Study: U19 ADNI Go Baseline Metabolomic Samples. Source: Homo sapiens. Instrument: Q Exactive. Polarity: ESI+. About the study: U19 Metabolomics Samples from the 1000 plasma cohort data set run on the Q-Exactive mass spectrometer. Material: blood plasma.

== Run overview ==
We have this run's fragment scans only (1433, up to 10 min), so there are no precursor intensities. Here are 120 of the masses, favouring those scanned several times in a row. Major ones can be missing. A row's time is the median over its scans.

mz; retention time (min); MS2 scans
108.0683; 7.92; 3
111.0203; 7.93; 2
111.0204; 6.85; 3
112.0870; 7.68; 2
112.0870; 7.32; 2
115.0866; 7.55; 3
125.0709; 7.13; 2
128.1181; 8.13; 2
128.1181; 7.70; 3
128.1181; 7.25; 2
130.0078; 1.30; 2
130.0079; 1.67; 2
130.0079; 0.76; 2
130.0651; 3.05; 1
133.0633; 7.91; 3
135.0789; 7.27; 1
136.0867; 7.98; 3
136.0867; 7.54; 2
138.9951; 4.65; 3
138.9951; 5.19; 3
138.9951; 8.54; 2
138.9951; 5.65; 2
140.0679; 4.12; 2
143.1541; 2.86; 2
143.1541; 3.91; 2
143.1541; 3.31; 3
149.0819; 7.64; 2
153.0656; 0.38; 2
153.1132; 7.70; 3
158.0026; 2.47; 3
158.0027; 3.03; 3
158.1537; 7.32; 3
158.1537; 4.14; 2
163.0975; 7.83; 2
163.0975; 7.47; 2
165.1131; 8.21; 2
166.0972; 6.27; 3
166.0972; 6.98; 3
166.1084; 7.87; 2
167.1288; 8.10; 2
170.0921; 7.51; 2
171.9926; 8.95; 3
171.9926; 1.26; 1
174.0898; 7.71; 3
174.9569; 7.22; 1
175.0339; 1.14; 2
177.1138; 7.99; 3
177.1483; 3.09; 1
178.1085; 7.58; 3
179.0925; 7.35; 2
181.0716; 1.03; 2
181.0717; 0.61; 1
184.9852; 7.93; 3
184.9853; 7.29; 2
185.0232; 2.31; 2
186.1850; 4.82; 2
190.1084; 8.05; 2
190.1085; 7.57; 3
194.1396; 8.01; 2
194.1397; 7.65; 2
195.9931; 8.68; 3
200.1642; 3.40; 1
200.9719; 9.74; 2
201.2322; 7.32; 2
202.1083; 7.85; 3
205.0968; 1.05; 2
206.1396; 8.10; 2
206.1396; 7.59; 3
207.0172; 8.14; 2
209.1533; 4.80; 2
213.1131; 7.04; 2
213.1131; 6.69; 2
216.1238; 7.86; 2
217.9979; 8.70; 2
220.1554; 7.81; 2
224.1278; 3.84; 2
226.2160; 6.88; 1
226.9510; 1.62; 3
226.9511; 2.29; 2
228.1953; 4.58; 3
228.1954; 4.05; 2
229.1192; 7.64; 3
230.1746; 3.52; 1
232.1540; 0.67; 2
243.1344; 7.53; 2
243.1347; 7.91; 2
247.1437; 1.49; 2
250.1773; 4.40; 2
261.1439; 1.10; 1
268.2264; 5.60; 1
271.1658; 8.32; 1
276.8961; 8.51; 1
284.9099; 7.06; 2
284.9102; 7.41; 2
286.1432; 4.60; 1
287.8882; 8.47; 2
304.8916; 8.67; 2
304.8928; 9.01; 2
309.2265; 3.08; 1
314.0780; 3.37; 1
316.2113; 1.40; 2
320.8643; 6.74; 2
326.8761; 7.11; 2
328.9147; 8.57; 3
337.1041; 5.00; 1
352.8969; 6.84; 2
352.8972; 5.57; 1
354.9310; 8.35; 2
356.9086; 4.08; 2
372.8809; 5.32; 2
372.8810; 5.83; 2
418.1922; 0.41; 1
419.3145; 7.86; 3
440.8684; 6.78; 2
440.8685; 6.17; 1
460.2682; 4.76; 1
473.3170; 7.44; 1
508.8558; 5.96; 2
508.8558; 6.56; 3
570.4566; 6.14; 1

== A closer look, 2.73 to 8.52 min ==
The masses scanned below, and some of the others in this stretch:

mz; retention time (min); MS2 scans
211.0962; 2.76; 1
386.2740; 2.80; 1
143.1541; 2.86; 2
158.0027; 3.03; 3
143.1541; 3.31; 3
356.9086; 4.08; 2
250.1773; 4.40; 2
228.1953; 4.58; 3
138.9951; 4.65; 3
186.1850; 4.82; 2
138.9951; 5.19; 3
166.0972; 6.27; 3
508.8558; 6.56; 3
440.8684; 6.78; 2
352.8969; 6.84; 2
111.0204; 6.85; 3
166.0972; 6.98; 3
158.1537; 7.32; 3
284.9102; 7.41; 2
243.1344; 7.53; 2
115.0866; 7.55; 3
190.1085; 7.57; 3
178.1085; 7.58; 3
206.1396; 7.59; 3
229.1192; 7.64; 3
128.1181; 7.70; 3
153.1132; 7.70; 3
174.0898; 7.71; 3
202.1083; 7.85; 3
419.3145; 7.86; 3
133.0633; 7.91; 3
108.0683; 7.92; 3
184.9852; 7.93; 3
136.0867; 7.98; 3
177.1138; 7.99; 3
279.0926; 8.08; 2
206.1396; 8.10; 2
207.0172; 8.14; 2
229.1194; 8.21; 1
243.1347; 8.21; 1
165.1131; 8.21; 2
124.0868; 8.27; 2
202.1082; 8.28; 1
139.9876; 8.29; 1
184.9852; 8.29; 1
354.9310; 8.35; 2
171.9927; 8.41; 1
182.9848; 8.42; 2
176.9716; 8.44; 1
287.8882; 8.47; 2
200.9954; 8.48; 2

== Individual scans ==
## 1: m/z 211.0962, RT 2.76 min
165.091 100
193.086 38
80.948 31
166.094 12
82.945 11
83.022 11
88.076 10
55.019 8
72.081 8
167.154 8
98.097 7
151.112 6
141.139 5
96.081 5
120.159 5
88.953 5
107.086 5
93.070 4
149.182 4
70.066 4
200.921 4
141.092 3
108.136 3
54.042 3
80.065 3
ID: Peaks explained: 193.086 C11H13O3+, 165.091 C10H13O2+, 107.086 C8H11+, 55.019 C3H3O+. C11H15O4+; most likely C11H14O4 as [M+H]+. No structure assigned. (p = 0.98)

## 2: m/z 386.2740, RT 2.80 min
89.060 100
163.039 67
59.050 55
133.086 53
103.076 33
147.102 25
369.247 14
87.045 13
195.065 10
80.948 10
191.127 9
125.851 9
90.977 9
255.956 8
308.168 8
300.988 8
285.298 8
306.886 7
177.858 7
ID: Assigned ions: 147.102 C7H15O3+, 133.086 C6H13O3+, 103.076 C5H11O2+, 89.060 C4H9O2+, 87.045 C4H7O2+, 59.050 C3H7O+. C17H40NO8+; most likely C17H36O8 as [M+NH4]+. No structure assigned. (p = 0.94) Class: Organooxygen compounds.

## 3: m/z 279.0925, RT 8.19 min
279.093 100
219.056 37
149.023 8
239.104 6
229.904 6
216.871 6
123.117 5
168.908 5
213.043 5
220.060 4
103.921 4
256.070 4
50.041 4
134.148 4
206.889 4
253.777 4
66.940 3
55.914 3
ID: Ion formula C18H16OP+; adduct and structure open. This scan alone may not settle the call.

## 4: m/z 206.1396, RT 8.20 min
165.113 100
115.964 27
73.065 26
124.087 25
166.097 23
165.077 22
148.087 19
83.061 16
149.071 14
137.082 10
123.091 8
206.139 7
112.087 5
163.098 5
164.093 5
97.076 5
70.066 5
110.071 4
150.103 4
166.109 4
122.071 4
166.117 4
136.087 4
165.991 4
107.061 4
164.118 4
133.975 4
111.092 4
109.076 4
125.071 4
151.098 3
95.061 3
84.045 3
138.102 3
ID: Ion formula C10H16N5+; adduct and structure open. This scan alone may not settle the call. (p = 0.95)

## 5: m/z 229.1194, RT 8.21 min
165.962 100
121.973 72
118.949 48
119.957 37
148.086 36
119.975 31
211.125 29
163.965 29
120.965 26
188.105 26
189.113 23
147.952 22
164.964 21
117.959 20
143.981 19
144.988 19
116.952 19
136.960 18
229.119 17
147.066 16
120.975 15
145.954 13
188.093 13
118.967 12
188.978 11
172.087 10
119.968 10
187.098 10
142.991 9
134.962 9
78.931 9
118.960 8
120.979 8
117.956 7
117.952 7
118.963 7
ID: Ion formula probably C11H13N6+. This spectrum alone may not be enough to confirm it. Some main peaks are unassigned, so the spectrum may be mixed.

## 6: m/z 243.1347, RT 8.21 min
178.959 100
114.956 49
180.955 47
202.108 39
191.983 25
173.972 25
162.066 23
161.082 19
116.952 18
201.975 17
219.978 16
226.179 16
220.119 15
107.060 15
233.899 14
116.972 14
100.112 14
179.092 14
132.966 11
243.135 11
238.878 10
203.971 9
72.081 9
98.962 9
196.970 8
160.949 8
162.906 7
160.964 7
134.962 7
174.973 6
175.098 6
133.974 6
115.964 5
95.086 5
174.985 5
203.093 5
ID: Ion formula probably C12H15N6+. This ion alone may not settle the call. Some main peaks are unassigned, so the spectrum may be mixed.

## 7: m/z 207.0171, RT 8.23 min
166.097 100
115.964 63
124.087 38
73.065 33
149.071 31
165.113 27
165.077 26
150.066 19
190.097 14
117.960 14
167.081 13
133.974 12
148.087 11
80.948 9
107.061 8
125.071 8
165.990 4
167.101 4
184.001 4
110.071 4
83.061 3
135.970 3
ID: Likely inorganic or metal-containing ion. This scan alone may not settle the call. (p = 0.78)

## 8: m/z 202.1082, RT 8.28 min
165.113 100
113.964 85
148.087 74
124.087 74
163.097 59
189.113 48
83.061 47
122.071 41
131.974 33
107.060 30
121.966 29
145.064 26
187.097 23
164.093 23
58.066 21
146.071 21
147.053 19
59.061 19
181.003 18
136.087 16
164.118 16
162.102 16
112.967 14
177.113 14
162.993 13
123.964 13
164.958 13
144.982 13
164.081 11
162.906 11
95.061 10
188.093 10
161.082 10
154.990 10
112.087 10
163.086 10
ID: C10H12N5+; most likely C10H11N5 as [M+H]+. No structure assigned. This scan alone may not settle the call. (p = 0.81).
Chance of each structure for C10H13N5O [M+H-H2O]+: Zeatin, CC(=CCNc1nc[nH]c2ncnc1-2)CO, p=0.12; other, p=0.88

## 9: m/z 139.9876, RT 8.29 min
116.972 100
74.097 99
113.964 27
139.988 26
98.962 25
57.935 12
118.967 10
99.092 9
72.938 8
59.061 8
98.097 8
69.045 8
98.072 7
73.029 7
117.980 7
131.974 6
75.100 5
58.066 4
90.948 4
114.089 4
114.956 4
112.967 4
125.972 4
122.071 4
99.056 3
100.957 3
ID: Likely inorganic or metal-containing ion. This scan alone may not settle the call. (p = 0.78)

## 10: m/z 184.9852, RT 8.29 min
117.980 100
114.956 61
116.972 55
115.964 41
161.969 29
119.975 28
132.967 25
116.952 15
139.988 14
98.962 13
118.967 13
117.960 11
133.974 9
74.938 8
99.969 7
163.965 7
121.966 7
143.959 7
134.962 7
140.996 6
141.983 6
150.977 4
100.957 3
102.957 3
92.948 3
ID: Likely inorganic or metal-containing ion. (p = 0.80)

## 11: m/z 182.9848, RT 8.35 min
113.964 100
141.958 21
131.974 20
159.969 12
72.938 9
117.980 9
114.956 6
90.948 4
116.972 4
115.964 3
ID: Likely inorganic or metal-containing ion. (p = 0.80)

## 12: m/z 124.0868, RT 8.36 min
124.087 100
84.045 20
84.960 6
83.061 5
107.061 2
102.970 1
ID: Losses from the precursor: NH3 to 107.061. Fragments: 107.061 C6H7N2+, 83.061 C4H7N2+. Ion formula probably C6H10N3+.

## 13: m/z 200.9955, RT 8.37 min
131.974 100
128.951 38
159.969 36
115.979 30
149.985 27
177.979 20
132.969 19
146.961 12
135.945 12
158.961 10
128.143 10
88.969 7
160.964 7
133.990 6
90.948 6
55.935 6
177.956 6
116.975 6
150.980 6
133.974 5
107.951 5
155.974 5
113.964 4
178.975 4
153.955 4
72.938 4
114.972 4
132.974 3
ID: Likely inorganic or metal-containing ion. (p = 0.80)

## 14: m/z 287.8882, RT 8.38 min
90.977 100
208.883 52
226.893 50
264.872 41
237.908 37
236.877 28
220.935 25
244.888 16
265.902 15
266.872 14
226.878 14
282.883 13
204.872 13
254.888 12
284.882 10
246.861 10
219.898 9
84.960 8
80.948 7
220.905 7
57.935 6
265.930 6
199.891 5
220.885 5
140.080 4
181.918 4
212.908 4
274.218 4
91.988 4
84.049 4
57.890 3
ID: Likely inorganic or metal-containing ion. (p = 0.80)

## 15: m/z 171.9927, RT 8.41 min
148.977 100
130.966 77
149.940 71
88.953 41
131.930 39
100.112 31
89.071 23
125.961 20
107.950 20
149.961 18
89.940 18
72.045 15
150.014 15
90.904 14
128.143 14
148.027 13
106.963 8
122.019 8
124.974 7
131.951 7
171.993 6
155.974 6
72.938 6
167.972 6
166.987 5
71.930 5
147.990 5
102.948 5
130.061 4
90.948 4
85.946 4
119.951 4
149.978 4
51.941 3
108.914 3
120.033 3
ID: Likely inorganic or metal-containing ion. (p = 0.80)

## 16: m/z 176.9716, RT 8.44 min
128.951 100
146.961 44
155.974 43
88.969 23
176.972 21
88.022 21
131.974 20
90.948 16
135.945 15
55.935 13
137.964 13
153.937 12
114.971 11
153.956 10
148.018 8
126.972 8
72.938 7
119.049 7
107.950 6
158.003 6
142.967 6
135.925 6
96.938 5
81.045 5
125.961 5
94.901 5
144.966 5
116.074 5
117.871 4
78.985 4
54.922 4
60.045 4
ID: Likely inorganic or metal-containing ion. (p = 0.80)

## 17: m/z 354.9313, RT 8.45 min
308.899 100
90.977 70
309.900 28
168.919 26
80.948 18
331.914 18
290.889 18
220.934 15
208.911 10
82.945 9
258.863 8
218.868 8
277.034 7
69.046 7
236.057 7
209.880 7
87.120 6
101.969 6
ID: Likely inorganic or metal-containing ion. (p = 0.80)

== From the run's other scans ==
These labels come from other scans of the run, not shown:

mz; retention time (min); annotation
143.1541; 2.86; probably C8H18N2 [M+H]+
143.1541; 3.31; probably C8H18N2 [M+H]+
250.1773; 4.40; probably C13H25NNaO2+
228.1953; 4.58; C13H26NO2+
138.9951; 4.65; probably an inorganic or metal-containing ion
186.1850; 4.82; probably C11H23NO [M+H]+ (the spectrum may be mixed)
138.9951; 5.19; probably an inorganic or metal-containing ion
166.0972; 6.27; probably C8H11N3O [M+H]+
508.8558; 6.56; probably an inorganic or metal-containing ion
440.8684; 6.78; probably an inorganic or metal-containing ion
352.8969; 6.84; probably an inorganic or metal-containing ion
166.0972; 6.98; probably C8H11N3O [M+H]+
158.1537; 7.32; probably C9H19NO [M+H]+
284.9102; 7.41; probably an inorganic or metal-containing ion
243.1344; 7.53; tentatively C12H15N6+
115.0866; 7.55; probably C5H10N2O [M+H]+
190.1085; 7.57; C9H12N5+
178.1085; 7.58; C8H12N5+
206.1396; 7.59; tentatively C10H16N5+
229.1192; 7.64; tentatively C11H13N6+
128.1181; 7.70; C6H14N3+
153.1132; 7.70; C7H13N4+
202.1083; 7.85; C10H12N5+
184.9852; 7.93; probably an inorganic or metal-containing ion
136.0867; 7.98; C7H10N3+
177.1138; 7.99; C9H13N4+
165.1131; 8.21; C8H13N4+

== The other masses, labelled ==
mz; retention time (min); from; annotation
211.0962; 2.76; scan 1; probably C11H14O4 [M+H]+
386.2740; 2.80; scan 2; probably C17H36O8 [M+NH4]+
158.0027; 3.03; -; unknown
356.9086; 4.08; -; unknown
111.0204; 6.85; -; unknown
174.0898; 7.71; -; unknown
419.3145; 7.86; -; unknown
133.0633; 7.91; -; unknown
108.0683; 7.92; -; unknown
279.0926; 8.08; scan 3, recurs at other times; probably C18H16OP+ (perhaps background, or a peak's tail)
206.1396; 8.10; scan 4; probably C10H16N5+
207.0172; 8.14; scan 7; probably an inorganic or metal-containing ion
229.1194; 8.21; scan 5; tentatively C11H13N6+ (the spectrum may be mixed)
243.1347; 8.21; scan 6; tentatively C12H15N6+ (the spectrum may be mixed)
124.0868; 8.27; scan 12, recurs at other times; tentatively C6H10N3+ (perhaps background, or a peak's tail)
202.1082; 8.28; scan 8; probably C10H11N5 [M+H]+
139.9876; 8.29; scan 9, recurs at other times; probably an inorganic or metal-containing ion (perhaps background, or a peak's tail)
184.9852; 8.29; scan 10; probably an inorganic or metal-containing ion
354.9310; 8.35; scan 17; probably an inorganic or metal-containing ion
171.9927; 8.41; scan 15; probably an inorganic or metal-containing ion
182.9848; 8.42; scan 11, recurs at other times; probably an inorganic or metal-containing ion (perhaps background, or a peak's tail)
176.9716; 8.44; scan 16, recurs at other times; probably an inorganic or metal-containing ion (perhaps background, or a peak's tail)
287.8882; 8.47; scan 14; probably an inorganic or metal-containing ion
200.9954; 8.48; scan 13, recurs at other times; probably an inorganic or metal-containing ion (perhaps background, or a peak's tail)